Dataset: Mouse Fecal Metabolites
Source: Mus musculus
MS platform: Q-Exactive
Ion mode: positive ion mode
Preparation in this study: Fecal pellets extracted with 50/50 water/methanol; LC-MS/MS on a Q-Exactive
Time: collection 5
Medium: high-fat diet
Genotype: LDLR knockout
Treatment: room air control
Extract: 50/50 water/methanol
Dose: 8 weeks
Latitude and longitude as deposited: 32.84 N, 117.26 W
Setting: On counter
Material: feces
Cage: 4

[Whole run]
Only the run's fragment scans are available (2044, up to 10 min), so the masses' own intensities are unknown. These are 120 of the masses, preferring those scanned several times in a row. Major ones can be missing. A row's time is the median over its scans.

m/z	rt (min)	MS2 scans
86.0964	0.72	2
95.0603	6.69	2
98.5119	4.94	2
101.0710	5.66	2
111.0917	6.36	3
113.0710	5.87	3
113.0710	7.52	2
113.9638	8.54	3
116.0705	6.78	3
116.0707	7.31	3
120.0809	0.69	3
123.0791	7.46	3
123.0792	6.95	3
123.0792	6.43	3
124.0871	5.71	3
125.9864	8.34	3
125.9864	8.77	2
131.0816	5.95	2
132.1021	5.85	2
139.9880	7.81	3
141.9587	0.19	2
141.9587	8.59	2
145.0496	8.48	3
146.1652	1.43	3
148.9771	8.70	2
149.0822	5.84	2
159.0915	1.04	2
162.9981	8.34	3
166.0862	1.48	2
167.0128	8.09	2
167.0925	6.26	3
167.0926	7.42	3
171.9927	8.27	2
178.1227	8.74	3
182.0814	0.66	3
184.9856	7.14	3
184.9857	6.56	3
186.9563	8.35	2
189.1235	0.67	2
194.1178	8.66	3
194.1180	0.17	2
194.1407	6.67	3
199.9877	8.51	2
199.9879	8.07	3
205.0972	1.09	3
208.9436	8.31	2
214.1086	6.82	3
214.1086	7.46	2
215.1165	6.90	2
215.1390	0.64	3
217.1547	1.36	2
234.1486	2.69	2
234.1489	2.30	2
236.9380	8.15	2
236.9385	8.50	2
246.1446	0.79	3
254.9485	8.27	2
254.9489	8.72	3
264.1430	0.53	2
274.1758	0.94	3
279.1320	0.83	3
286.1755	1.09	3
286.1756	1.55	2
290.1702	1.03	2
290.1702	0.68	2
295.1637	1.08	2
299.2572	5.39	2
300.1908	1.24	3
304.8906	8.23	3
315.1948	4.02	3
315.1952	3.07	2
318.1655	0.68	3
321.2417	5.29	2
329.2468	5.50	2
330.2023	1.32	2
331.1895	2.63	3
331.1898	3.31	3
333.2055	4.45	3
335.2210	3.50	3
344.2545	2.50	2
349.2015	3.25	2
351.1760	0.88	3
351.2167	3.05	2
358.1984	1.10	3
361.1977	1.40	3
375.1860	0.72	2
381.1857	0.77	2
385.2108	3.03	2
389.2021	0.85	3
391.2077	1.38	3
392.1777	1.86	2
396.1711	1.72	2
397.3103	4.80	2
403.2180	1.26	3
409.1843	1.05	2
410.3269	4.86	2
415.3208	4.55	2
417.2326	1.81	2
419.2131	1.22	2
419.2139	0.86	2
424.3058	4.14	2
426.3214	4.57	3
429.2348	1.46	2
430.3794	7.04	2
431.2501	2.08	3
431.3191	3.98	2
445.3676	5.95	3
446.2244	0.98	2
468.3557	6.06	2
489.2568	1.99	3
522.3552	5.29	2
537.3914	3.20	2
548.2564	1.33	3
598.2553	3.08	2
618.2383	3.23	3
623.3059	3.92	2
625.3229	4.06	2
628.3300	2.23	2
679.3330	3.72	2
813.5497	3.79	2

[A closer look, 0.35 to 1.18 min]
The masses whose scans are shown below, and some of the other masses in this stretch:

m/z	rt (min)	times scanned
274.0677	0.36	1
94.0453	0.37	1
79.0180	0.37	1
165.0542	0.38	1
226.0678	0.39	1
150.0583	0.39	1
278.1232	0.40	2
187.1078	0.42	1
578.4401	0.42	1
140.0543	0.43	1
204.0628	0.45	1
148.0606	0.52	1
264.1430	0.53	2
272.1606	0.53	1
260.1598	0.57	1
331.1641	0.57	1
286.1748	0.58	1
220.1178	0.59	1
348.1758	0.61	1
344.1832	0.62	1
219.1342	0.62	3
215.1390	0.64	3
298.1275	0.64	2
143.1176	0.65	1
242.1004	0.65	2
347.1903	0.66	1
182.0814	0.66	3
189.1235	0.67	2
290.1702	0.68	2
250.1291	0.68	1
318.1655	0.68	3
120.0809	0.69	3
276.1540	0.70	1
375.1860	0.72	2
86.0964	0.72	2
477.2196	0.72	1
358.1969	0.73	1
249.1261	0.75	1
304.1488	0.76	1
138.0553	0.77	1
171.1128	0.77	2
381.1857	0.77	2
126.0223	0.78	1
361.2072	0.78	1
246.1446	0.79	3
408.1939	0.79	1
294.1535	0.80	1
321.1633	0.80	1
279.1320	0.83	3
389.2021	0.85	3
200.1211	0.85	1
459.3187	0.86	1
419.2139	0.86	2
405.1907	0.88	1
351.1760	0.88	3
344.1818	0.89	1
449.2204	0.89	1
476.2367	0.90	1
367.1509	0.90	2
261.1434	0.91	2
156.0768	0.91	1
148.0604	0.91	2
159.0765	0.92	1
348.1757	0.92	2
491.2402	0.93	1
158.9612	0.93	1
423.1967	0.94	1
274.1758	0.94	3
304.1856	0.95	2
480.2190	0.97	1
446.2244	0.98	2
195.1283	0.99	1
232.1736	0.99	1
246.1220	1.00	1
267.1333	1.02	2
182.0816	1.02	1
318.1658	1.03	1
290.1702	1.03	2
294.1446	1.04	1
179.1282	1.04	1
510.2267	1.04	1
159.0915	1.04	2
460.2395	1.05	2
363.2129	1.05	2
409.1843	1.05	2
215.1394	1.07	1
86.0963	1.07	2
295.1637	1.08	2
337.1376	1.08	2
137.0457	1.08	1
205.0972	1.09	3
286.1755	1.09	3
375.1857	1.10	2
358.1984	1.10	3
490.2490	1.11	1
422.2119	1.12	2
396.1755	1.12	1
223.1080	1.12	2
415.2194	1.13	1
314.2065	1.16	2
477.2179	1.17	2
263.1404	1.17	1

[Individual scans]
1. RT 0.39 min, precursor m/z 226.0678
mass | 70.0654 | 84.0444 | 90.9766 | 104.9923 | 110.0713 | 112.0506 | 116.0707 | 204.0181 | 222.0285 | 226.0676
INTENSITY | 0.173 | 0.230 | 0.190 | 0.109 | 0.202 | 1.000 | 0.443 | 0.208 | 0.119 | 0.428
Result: Best ion formula, uncertain: C8H13NNaO5+. Another ion of the same compound would help confirm this. Confidence 0.82.

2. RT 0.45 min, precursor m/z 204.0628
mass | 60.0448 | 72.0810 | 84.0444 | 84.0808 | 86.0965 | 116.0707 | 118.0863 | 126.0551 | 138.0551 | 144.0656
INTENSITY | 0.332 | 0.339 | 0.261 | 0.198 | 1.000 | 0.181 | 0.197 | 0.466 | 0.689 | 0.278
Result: Ion formula C9H11NNaO3+; adduct and structure open. Another ion of the same compound would help confirm this. Confidence 0.92.

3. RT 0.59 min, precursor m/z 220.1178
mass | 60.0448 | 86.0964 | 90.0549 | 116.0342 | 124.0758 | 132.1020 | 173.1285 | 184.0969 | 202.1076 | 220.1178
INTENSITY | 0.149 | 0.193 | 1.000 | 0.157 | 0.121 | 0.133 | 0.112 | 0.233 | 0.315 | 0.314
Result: Losses: H2O (water) to 202.1076, H4O2 (two waters) to 184.0969. [M+H]+ of C9H17NO5. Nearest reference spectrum pantothenic acid, C(CNC(=O)C(O)C(C)(C)CO)C(=O)O; the fit is partial, so an isomer is as likely. (Organooxygen compounds)

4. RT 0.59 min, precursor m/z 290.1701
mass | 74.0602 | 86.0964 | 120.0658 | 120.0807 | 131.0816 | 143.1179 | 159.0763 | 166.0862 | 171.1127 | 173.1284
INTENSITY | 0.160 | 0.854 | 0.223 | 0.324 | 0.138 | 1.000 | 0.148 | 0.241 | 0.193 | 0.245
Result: Assigned ions: 173.1284 C8H17N2O2+, 143.1179 C7H15N2O+, 120.0807 C8H10N+, 86.0964 C5H12N+. C12H24N3O5+; most likely C12H23N3O5 as [M+H]+. No structure assigned. Confidence 0.91.
Ranked candidates for C12H23N3O5 [M+H]+:
  Leu-Ser-Ala, CC(C)CC(N)C(=O)NC(CO)C(=O)NC(C)C(=O)O (8%)
  Ser-Leu-Ala, CC(C)CC(NC(=O)C(N)CO)C(=O)NC(C)C(=O)O (7%)
  Gly-Leu-Thr, CC(C)CC(NC(=O)CN)C(=O)NC(C(=O)O)C(C)O (6%)
  other (79%)

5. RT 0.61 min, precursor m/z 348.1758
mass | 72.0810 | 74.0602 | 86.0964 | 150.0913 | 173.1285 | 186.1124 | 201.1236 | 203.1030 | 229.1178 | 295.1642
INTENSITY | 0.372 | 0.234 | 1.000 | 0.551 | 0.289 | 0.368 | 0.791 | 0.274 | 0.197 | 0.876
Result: Assigned product ions: 201.1236 C9H17N2O3+, 186.1124 C9H16NO3+, 173.1285 C8H17N2O2+, 150.0913 C9H12NO+, 86.0964 C5H12N+, 72.0810 C4H10N+. C14H26N3O7+; most likely C14H25N3O7 as [M+H]+. No structure assigned. Confidence 0.98. Class: Polypeptides.

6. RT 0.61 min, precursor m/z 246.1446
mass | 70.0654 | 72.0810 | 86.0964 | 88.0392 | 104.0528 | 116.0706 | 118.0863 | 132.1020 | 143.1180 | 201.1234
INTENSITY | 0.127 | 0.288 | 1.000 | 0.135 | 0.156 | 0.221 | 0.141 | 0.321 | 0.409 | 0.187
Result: Fragments: 143.1180 C7H15N2O+, 132.1020 C6H14NO2+, 86.0964 C5H12N+, 72.0810 C4H10N+. C10H20N3O4+; most likely C10H19N3O4 as [M+H]+. No structure assigned. Confidence 0.90. Class: Carboxylic acids and derivatives.

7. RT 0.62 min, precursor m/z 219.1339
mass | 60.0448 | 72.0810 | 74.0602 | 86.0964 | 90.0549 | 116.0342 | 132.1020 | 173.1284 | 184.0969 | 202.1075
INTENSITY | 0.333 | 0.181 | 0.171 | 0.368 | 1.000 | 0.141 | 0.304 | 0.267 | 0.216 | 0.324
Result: Fragments: 202.1075 C9H16NO4+, 173.1284 C8H17N2O2+, 132.1020 C6H14NO2+, 90.0549 C3H8NO2+, 86.0964 C5H12N+, 60.0448 C2H6NO+. Ion formula C9H19N2O4+; adduct and structure open. Confidence 1.00. Class: Carboxylic acids and derivatives.

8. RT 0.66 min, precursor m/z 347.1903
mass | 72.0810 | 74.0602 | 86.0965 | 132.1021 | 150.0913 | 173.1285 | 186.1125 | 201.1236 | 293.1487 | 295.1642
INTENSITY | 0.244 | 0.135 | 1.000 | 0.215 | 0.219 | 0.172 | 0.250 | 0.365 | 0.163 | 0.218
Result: Assigned product ions: 201.1236 C9H17N2O3+, 86.0965 C5H12N+. C14H27N4O6+; most likely C14H26N4O6 as [M+H]+. No structure assigned. Confidence 0.94.
Ranked candidates for C14H26N4O6 [M+H]+:
  Ser-Gln-Ile, CCC(C)C(NC(=O)C(CCC(N)=O)NC(=O)C(N)CO)C(=O)O (10%)
  Ser-Gln-Leu, CC(C)CC(NC(=O)C(CCC(N)=O)NC(=O)C(N)CO)C(=O)O (7%)
  other (83%)

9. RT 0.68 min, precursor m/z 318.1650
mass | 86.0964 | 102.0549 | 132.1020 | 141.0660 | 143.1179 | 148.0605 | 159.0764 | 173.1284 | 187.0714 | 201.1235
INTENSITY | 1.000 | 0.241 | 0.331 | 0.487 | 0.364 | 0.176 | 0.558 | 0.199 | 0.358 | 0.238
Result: Assigned product ions: 187.0714 C7H11N2O4+, 159.0764 C6H11N2O3+, 143.1179 C7H15N2O+, 141.0660 C6H9N2O2+, 132.1020 C6H14NO2+, 86.0964 C5H12N+. C13H24N3O6+; most likely C13H23N3O6 as [M+H]+. No structure assigned. Confidence 0.97.

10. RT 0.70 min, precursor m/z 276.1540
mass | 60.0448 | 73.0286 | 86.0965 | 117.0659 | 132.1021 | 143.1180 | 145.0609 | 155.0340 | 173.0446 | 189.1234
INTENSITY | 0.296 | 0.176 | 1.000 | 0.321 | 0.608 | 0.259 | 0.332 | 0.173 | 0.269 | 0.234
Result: Fragment formulas: 132.1021 C6H14NO2+, 86.0965 C5H12N+. C11H22N3O5+; most likely C11H21N3O5 as [M+H]+. No structure assigned. Confidence 0.94. Class: Carboxylic acids and derivatives.
Ranked candidates for C11H21N3O5 [M+H]+:
  Ser-Gly-Leu, CC(C)CC(NC(=O)CNC(=O)C(N)CO)C(=O)O (20%)
  Ser-Gly-Ile, CCC(C)C(NC(=O)CNC(=O)C(N)CO)C(=O)O (9%)
  other (71%)

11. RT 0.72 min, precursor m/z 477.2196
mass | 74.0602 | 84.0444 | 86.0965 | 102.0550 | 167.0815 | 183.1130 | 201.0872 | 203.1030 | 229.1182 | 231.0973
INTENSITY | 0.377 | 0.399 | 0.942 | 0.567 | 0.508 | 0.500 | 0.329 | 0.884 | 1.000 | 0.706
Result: C19H33N4O10+; most likely C19H32N4O10 as [M+H]+. No structure assigned. Confidence 0.96. Class: Polypeptides.
Ranked candidates for C19H32N4O10 [M+H]+:
  CC(C)C(NC(=O)C(CCC(=O)O)NC(=O)C(CCC(=O)O)NC(=O)C(N)C(C)O)C(=O)O (in silico) (14%)
  other (86%)

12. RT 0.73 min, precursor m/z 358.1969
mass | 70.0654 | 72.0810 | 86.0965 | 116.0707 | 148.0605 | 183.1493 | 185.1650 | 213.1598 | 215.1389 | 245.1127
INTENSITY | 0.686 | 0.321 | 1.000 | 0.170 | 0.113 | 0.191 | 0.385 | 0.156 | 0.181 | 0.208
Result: Assigned product ions: 185.1650 C10H21N2O+, 86.0965 C5H12N+, 72.0810 C4H10N+, 70.0654 C4H8N+. C16H28N3O6+; most likely C16H27N3O6 as [M+H]+. No structure assigned. Confidence 0.91.

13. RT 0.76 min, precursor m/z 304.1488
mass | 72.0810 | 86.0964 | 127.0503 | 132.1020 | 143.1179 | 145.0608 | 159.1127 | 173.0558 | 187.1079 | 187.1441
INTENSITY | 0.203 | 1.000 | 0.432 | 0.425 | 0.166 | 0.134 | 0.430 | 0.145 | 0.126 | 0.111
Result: Assigned ions: 159.1127 C7H15N2O2+, 132.1020 C6H14NO2+, 127.0503 C5H7N2O2+, 86.0964 C5H12N+. C12H22N3O6+; most likely C12H21N3O6 as [M+H]+. No structure assigned. Confidence 0.99.
Ranked candidates for C12H21N3O6 [M+H]+:
  Gly-Asp-Ile, CCC(C)C(NC(=O)C(CC(=O)O)NC(=O)CN)C(=O)O (9%)
  Gly-Asp-Leu, CC(C)CC(NC(=O)C(CC(=O)O)NC(=O)CN)C(=O)O (6%)
  Asp-Gly-Leu, CC(C)CC(NC(=O)CNC(=O)C(N)CC(=O)O)C(=O)O (3%)
  other (82%)

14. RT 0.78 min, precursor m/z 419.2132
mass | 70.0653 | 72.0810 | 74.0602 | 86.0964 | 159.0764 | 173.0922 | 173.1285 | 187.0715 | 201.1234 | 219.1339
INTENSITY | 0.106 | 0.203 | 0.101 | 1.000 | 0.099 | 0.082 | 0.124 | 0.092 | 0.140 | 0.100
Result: Assigned product ions: 86.0964 C5H12N+, 72.0810 C4H10N+. C17H31N4O8+; most likely C17H30N4O8 as [M+H]+. No structure assigned. Confidence 0.96.

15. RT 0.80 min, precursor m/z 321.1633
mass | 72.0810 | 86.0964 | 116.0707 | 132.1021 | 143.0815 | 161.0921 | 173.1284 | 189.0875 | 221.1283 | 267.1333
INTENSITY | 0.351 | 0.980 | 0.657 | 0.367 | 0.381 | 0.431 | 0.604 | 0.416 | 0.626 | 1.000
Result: Assigned product ions: 267.1333 C13H19N2O4+, 221.1283 C12H17N2O2+, 173.1284 C8H17N2O2+, 161.0921 C6H13N2O3+, 116.0707 C5H10NO2+, 86.0964 C5H12N+. C13H25N2O7+; most likely C13H24N2O7 as [M+H]+. No structure assigned. Confidence 0.87.

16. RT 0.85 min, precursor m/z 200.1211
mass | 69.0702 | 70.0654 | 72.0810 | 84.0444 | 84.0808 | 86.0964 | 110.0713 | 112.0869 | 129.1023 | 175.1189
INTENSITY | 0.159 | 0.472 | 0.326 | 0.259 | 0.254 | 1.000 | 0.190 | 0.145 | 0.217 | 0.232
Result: Low-mass fragments fit 86.0964 C5H12N+, 84.0808 C5H10N+, 72.0810 C4H10N+, 70.0654 C4H8N+, 69.0702 C5H9+.

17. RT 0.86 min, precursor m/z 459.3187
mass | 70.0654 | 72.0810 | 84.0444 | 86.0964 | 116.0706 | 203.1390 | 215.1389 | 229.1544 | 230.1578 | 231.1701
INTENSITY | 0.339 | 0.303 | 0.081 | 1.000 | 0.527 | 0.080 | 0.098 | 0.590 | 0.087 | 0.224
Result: Low-mass fragments fit 116.0706 C5H10NO2+, 86.0964 C5H12N+, 84.0444 C4H6NO+, 72.0810 C4H10N+, 70.0654 C4H8N+.

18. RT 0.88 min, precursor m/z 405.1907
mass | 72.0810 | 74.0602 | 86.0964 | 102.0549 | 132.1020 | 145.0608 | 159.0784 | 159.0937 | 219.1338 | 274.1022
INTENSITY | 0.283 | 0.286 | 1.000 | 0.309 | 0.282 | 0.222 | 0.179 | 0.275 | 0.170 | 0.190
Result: Low-mass fragments fit 102.0549 C4H8NO2+, 86.0964 C5H12N+, 74.0602 C3H8NO+, 72.0810 C4H10N+.

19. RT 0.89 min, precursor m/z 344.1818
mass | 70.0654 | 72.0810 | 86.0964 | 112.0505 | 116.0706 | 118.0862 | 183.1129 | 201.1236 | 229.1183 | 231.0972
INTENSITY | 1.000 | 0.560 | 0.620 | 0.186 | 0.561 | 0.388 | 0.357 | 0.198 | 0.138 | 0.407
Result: Assigned ions: 116.0706 C5H10NO2+, 86.0964 C5H12N+, 70.0654 C4H8N+. [M+H]+ of C15H25N3O6; a weak lead is Leu-Asp-Pro, CC(C)CC(N)C(=O)NC(CC(=O)O)C(=O)N1CCCC1C(=O)O or something close to it. Confidence 0.51.
Ranked candidates for C15H25N3O6 [M+H]+:
  Leu-Asp-Pro, CC(C)CC(N)C(=O)NC(CC(=O)O)C(=O)N1CCCC1C(=O)O (18%)
  Ile-Asp-Pro, CCC(C)C(N)C(=O)NC(CC(=O)O)C(=O)N1CCCC1C(=O)O (8%)
  other (74%)

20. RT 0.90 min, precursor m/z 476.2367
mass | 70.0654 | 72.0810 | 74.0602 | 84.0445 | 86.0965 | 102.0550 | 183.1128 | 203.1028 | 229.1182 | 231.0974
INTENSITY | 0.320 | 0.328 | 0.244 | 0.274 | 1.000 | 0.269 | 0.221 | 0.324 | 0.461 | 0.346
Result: Best ion formula, uncertain: C19H34N5O9+. This scan alone may not settle the call. Confidence 0.64.

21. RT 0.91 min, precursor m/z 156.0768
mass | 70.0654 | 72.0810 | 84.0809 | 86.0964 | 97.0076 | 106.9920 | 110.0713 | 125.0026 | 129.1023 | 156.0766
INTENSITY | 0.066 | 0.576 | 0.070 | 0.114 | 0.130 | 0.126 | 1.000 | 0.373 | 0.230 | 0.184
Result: Fragments: 110.0713 C5H8N3+, 72.0810 C4H10N+. Likely histidine, NC(Cc1c[nH]cn1)C(=O)O (C6H9N3O2, [M+H]+). Confidence 0.75. Class: Carboxylic acids and derivatives.
Ranked candidates for C6H9N3O2 [M+H]+:
  histidine, NC(Cc1c[nH]cn1)C(=O)O (75%)
  other (25%)

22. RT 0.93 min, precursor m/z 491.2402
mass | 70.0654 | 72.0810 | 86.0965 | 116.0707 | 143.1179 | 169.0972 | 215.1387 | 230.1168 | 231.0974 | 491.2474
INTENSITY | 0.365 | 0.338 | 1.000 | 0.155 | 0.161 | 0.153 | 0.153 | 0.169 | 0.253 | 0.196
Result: Low-mass fragments fit 116.0707 C5H10NO2+, 86.0965 C5H12N+, 72.0810 C4H10N+, 70.0654 C4H8N+.

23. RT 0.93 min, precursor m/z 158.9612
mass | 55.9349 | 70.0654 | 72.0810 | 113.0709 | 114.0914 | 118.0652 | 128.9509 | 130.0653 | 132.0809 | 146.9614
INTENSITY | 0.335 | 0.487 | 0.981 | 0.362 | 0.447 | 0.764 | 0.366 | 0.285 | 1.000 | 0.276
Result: Probably not a sample metabolite as such: iron adduct ion, FeC3H5NO3+. Confidence 0.97.

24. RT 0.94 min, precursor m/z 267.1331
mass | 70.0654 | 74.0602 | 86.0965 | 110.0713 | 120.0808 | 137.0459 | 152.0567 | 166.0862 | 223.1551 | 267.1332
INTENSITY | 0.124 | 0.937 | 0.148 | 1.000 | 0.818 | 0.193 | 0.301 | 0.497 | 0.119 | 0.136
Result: Assigned ions: 166.0862 C9H12NO2+, 120.0808 C8H10N+, 74.0602 C3H8NO+. [M+H]+ of C13H18N2O4; probably H-Thr-Phe-OH, CC(O)C(N)C(=O)NC(Cc1ccccc1)C(=O)O or a near isomer. Confidence 0.82. Class: Carboxylic acids and derivatives.

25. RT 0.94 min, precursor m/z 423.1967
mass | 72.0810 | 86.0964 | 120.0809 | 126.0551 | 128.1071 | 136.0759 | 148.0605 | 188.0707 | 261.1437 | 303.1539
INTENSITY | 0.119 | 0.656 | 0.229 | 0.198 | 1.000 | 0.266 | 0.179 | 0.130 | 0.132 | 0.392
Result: Assigned ions: 303.1539 C13H23N2O6+, 136.0759 C8H10NO+, 128.1071 C7H14NO+, 126.0551 C6H8NO2+, 120.0809 C8H10N+, 86.0964 C5H12N+. [M+H]+ of C17H30N2O10; a weak lead is N-Fructosyl isoleucylglutamate, CCC(C)C(NCC1(O)OCC(O)C(O)C1O)C(=O)NC(CCC(=O)O)C(=O)O or something close to it. Confidence 0.53. Class: Carboxylic acids and derivatives.
Ranked candidates for C17H30N2O10 [M+H]+:
  N-Fructosyl isoleucylglutamate, CCC(C)C(NCC1(O)OCC(O)C(O)C1O)C(=O)NC(CCC(=O)O)C(=O)O (17%)
  other (83%)

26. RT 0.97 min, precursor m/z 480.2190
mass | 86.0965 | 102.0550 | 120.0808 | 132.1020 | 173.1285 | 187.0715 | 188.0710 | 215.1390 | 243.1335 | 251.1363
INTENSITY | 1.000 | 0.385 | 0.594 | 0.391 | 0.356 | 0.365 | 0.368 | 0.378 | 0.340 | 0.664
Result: Ranked ion formulas (unconfirmed): C19H34N3O11+ 0.09. Low-mass fragments fit 120.0808 C8H10N+, 102.0550 C4H8NO2+, 86.0965 C5H12N+.

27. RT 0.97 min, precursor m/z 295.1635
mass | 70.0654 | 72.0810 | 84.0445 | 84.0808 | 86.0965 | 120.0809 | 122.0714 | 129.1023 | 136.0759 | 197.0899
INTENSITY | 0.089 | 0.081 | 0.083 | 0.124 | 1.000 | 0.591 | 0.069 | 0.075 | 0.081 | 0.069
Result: Peaks explained: 120.0809 C8H10N+, 86.0965 C5H12N+. C15H23N2O4+; most likely C15H22N2O4 as [M+H]+. No structure assigned. Confidence 0.96. Class: Carboxylic acids and derivatives.
Ranked candidates for C15H22N2O4 [M+H]+:
  Ile-Tyr, CCC(C)C(N)C(=O)NC(Cc1ccc(O)cc1)C(=O)O (27%)
  H-Leu-Tyr-OH, CC(C)CC(N)C(=O)NC(Cc1ccc(O)cc1)C(=O)O (11%)
  other (62%)

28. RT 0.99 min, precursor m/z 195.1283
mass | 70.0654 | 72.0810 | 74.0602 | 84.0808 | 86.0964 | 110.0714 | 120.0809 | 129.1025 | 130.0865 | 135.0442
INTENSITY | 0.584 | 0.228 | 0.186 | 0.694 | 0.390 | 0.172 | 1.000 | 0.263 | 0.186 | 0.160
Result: Low-mass fragments fit 86.0964 C5H12N+, 74.0602 C3H8NO+, 72.0810 C4H10N+.

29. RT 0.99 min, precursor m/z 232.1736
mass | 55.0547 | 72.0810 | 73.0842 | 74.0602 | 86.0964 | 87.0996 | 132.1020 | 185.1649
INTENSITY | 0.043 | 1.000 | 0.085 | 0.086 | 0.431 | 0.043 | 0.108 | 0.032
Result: C11H23N2O3+; most likely C11H22N2O3 as [M+H]+. No structure assigned. Confidence 0.93. Class: Carboxylic acids and derivatives. The selected precursor is its M+1 isotope peak.

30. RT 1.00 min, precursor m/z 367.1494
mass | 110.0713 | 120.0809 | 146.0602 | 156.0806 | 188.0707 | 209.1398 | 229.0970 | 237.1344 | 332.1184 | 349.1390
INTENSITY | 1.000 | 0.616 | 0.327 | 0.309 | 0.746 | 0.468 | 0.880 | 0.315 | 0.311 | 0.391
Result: Fragment formulas: 349.1390 C17H21N2O6+, 229.0970 C13H13N2O2+, 188.0707 C11H10NO2+, 156.0806 C11H10N+, 146.0602 C9H8NO+, 120.0809 C8H10N+. C17H23N2O7+; most likely C17H22N2O7 as [M+H]+. No structure assigned. Confidence 0.96.
Ranked candidates for C17H22N2O7 [M+H]+:
  1-beta-D-Glucopyranosyl-L-tryptophan, NC(Cc1cn(C2OC(CO)C(O)C(O)C2O)c2ccccc12)C(=O)O (9%)
  Tryptophan 2-C-mannoside, NC(Cc1c(C2OC(CO)C(O)C(O)C2O)[nH]c2ccccc12)C(=O)O (6%)
  other (85%)

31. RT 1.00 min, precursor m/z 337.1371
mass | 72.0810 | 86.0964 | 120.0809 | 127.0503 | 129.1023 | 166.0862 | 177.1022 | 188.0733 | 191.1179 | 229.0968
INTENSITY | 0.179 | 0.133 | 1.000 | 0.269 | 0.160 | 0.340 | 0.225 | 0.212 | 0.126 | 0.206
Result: C16H21N2O6+; most likely C16H20N2O6 as [M+H]+. No structure assigned. This scan alone may not settle the call. Confidence 0.72.

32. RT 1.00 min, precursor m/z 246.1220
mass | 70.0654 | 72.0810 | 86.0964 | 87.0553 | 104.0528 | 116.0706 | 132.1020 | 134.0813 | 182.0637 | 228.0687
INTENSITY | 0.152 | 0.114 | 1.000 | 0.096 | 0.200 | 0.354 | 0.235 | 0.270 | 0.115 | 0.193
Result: Low-mass fragments fit 116.0706 C5H10NO2+, 87.0553 C3H7N2O+, 86.0964 C5H12N+, 72.0810 C4H10N+, 70.0654 C4H8N+.

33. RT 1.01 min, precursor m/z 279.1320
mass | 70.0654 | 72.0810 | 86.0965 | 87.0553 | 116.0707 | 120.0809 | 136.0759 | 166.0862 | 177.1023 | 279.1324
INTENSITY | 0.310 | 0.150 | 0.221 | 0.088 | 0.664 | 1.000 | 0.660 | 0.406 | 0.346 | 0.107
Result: Assigned ions: 166.0862 C9H12NO2+, 136.0759 C8H10NO+, 120.0809 C8H10N+, 116.0707 C5H10NO2+. [M+H]+ of C14H18N2O4; probably tyrosyl-proline, NC(Cc1ccc(O)cc1)C(=O)N1CCCC1C(=O)O or a near isomer. Confidence 0.88. Class: Carboxylic acids and derivatives.

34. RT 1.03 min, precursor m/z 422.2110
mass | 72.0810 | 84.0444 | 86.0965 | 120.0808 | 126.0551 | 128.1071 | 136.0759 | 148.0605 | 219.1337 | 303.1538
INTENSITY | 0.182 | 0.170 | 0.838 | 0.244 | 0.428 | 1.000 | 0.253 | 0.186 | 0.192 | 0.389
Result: Ranked ion formulas (unconfirmed): C21H32N3O4S+ 0.17. Neutral losses: C8H13NO5 to 219.1337. Low-mass fragments fit 120.0808 C8H10N+, 86.0965 C5H12N+, 84.0444 C4H6NO+, 72.0810 C4H10N+.

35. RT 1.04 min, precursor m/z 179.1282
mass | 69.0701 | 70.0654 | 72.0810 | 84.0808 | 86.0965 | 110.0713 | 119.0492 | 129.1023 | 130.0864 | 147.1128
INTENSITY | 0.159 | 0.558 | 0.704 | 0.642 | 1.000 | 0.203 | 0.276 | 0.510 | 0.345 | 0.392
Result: Best ion formula, uncertain: C9H15N4+. The call may need more than this one scan. Confidence 0.52.

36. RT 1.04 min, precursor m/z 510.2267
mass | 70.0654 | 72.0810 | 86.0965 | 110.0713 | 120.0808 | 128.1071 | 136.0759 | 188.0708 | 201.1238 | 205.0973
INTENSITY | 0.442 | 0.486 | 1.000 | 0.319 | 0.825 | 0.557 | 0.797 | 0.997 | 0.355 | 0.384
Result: Low-mass fragments fit 120.0808 C8H10N+, 86.0965 C5H12N+, 72.0810 C4H10N+, 70.0654 C4H8N+.

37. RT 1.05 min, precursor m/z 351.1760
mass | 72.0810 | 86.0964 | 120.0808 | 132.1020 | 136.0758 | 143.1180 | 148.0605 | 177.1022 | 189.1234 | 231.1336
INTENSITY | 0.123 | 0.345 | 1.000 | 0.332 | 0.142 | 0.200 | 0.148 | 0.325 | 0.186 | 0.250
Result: C14H27N2O8+; most likely C14H26N2O8 as [M+H]+. No structure assigned. This scan alone may not settle the call. Confidence 0.80.

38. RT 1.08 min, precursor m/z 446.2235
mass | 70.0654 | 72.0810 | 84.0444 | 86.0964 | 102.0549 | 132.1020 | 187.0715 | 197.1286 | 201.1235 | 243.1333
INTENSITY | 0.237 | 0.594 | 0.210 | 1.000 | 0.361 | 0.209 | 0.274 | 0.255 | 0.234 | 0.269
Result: C18H32N5O8+; most likely C18H31N5O8 as [M+H]+. No structure assigned. This scan alone may not settle the call. Confidence 0.90.

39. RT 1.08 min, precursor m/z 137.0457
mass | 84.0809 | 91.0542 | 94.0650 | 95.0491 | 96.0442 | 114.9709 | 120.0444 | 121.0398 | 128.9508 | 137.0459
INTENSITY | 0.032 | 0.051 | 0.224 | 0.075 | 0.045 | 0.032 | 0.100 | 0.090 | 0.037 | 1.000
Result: C5H5N4O+; most likely C5H4N4O as [M+H]+. No structure assigned.

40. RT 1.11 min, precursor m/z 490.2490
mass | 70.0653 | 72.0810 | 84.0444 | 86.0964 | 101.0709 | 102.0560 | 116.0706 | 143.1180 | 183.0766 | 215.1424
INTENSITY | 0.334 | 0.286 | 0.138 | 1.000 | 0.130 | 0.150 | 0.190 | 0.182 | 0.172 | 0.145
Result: Low-mass fragments fit 116.0706 C5H10NO2+, 102.0560 C4H8NO2+, 86.0964 C5H12N+, 72.0810 C4H10N+, 70.0653 C4H8N+.

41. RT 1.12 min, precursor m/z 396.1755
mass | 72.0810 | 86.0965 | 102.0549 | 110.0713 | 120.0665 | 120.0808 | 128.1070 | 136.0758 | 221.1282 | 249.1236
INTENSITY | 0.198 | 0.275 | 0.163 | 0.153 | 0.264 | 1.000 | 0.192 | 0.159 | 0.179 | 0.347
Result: Assigned product ions: 249.1236 C13H17N2O3+, 120.0808 C8H10N+, 120.0665 C4H10NO3+, 86.0965 C5H12N+. [M+H]+ of C18H25N3O7; a weak lead is Phe-Glu-Thr, CC(O)C(NC(=O)C(CCC(=O)O)NC(=O)C(N)Cc1ccccc1)C(=O)O or something close to it. Confidence 0.52.
Ranked candidates for C18H25N3O7 [M+H]+:
  Phe-Glu-Thr, CC(O)C(NC(=O)C(CCC(=O)O)NC(=O)C(N)Cc1ccccc1)C(=O)O (40%)
  Glu-Phe-Thr, CC(O)C(NC(=O)C(Cc1ccccc1)NC(=O)C(N)CCC(=O)O)C(=O)O (20%)
  other (40%)

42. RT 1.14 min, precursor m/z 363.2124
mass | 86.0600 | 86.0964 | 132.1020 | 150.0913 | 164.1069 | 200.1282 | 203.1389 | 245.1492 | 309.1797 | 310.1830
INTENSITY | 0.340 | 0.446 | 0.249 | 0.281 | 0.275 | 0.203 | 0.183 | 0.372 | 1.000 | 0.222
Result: Fragment formulas: 309.1797 C16H25N2O4+, 245.1492 C11H21N2O4+, 86.0964 C5H12N+, 86.0600 C4H8NO+. C16H31N2O7+; most likely C16H30N2O7 as [M+H]+. No structure assigned. Confidence 0.85.

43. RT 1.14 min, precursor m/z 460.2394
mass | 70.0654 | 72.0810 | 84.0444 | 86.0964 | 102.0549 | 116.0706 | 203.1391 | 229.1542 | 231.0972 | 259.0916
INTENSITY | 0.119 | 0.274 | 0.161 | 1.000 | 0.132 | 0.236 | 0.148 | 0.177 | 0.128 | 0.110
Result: C19H34N5O8+; most likely C19H33N5O8 as [M+H]+. No structure assigned. This scan alone may not settle the call. Confidence 0.81.

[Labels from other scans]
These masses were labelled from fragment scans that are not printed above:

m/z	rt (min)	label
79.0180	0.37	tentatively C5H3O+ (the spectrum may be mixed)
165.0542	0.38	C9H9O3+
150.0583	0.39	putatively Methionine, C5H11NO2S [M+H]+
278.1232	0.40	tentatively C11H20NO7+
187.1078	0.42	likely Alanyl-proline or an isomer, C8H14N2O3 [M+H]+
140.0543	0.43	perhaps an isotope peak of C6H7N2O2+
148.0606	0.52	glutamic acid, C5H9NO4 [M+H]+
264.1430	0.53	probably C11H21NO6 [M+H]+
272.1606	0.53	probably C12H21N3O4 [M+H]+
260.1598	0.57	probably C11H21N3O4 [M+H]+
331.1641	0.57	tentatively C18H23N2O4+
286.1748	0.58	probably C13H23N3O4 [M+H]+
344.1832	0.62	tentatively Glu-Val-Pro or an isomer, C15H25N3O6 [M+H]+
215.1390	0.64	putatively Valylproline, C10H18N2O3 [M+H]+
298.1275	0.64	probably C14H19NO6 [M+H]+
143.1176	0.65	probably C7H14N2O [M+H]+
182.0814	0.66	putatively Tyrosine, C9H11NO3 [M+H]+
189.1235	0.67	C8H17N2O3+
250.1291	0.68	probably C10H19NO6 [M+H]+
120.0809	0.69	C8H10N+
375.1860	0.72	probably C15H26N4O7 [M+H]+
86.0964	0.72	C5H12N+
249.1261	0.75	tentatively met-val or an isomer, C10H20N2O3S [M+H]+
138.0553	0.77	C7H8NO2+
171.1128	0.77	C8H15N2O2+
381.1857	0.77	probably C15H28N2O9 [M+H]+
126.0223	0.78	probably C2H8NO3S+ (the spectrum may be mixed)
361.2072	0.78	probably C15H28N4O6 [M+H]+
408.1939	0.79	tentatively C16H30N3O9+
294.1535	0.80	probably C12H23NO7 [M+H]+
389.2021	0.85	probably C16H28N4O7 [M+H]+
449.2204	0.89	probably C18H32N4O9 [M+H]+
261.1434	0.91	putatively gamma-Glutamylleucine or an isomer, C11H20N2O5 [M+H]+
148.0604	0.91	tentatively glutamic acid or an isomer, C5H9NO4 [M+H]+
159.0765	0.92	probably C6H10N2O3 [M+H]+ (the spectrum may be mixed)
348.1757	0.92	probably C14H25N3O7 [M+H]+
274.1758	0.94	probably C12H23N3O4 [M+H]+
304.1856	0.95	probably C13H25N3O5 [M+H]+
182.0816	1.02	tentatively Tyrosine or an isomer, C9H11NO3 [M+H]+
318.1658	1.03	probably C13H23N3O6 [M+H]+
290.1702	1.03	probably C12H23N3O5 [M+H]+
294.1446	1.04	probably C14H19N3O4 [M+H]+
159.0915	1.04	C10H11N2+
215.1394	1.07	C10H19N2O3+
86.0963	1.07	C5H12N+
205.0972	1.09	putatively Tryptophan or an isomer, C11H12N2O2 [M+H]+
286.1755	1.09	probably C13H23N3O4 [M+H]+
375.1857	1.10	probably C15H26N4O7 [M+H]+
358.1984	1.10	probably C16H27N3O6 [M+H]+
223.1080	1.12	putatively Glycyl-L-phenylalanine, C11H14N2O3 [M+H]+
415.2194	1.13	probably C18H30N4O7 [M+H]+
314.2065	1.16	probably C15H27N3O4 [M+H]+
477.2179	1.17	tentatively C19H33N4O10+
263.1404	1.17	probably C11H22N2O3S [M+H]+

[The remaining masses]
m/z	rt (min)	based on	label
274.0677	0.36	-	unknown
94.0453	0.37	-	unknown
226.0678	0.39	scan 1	tentatively C8H13NNaO5+
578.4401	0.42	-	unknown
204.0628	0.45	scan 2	probably C9H11NNaO3+
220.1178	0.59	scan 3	tentatively pantothenic acid or an isomer, C9H17NO5 [M+H]+
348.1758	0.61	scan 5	probably C14H25N3O7 [M+H]+
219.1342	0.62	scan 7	C9H19N2O4+
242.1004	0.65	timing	probably [M+Na]+ of the molecule that gives 220.1178 (tentatively pantothenic acid or an isomer)
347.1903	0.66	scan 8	probably C14H26N4O6 [M+H]+
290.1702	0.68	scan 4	probably C12H23N3O5 [M+H]+
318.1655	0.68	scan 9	probably C13H23N3O6 [M+H]+
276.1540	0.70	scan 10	probably C11H21N3O5 [M+H]+
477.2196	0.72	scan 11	probably C19H32N4O10 [M+H]+
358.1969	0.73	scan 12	probably C16H27N3O6 [M+H]+
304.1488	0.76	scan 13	probably C12H21N3O6 [M+H]+
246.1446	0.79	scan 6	probably C10H19N3O4 [M+H]+
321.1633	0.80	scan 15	probably C13H24N2O7 [M+H]+
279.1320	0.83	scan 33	likely tyrosyl-proline or an isomer, C14H18N2O4 [M+H]+
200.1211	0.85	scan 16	unknown
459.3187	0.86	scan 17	unknown
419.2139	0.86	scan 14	probably C17H30N4O8 [M+H]+
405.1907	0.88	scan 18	unknown
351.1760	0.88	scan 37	probably C14H26N2O8 [M+H]+
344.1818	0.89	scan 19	tentatively Leu-Asp-Pro or an isomer, C15H25N3O6 [M+H]+
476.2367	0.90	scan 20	tentatively C19H34N5O9+
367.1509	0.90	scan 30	probably C17H22N2O7 [M+H]+
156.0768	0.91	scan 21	likely histidine, C6H9N3O2 [M+H]+
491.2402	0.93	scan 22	unknown
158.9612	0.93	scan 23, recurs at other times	probably an iron adduct ion (perhaps background, or a peak's tail)
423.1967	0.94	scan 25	tentatively N-Fructosyl isoleucylglutamate or an isomer, C17H30N2O10 [M+H]+
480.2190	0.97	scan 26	unknown
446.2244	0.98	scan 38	probably C18H31N5O8 [M+H]+
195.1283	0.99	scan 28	unknown
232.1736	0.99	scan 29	perhaps an isotope peak of C11H23N2O3+
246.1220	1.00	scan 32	unknown
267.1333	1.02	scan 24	likely H-Thr-Phe-OH or an isomer, C13H18N2O4 [M+H]+
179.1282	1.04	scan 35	tentatively C9H15N4+
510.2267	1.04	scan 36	unknown
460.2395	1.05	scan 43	probably C19H33N5O8 [M+H]+
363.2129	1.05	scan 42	probably C16H30N2O7 [M+H]+
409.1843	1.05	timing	probably [2M+H]+ of the molecule that gives 205.0972 (putatively Tryptophan or an isomer)
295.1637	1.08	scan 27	probably C15H22N2O4 [M+H]+
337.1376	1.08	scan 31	probably C16H20N2O6 [M+H]+
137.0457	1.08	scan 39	probably C5H4N4O [M+H]+
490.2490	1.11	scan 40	unknown
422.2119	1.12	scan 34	unknown
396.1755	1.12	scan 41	tentatively Phe-Glu-Thr or an isomer, C18H25N3O7 [M+H]+

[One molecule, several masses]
- At 0.59 min, 2 masses probably come from one molecule, tentatively pantothenic acid or an isomer (C9H17NO5): 220.1178 [M+H]+ and 242.1004 [M+Na]+.
- At 1.09 min, 2 masses probably come from one molecule, putatively Tryptophan or an isomer (C11H12N2O2): 205.0972 [M+H]+ and 409.1843 [2M+H]+.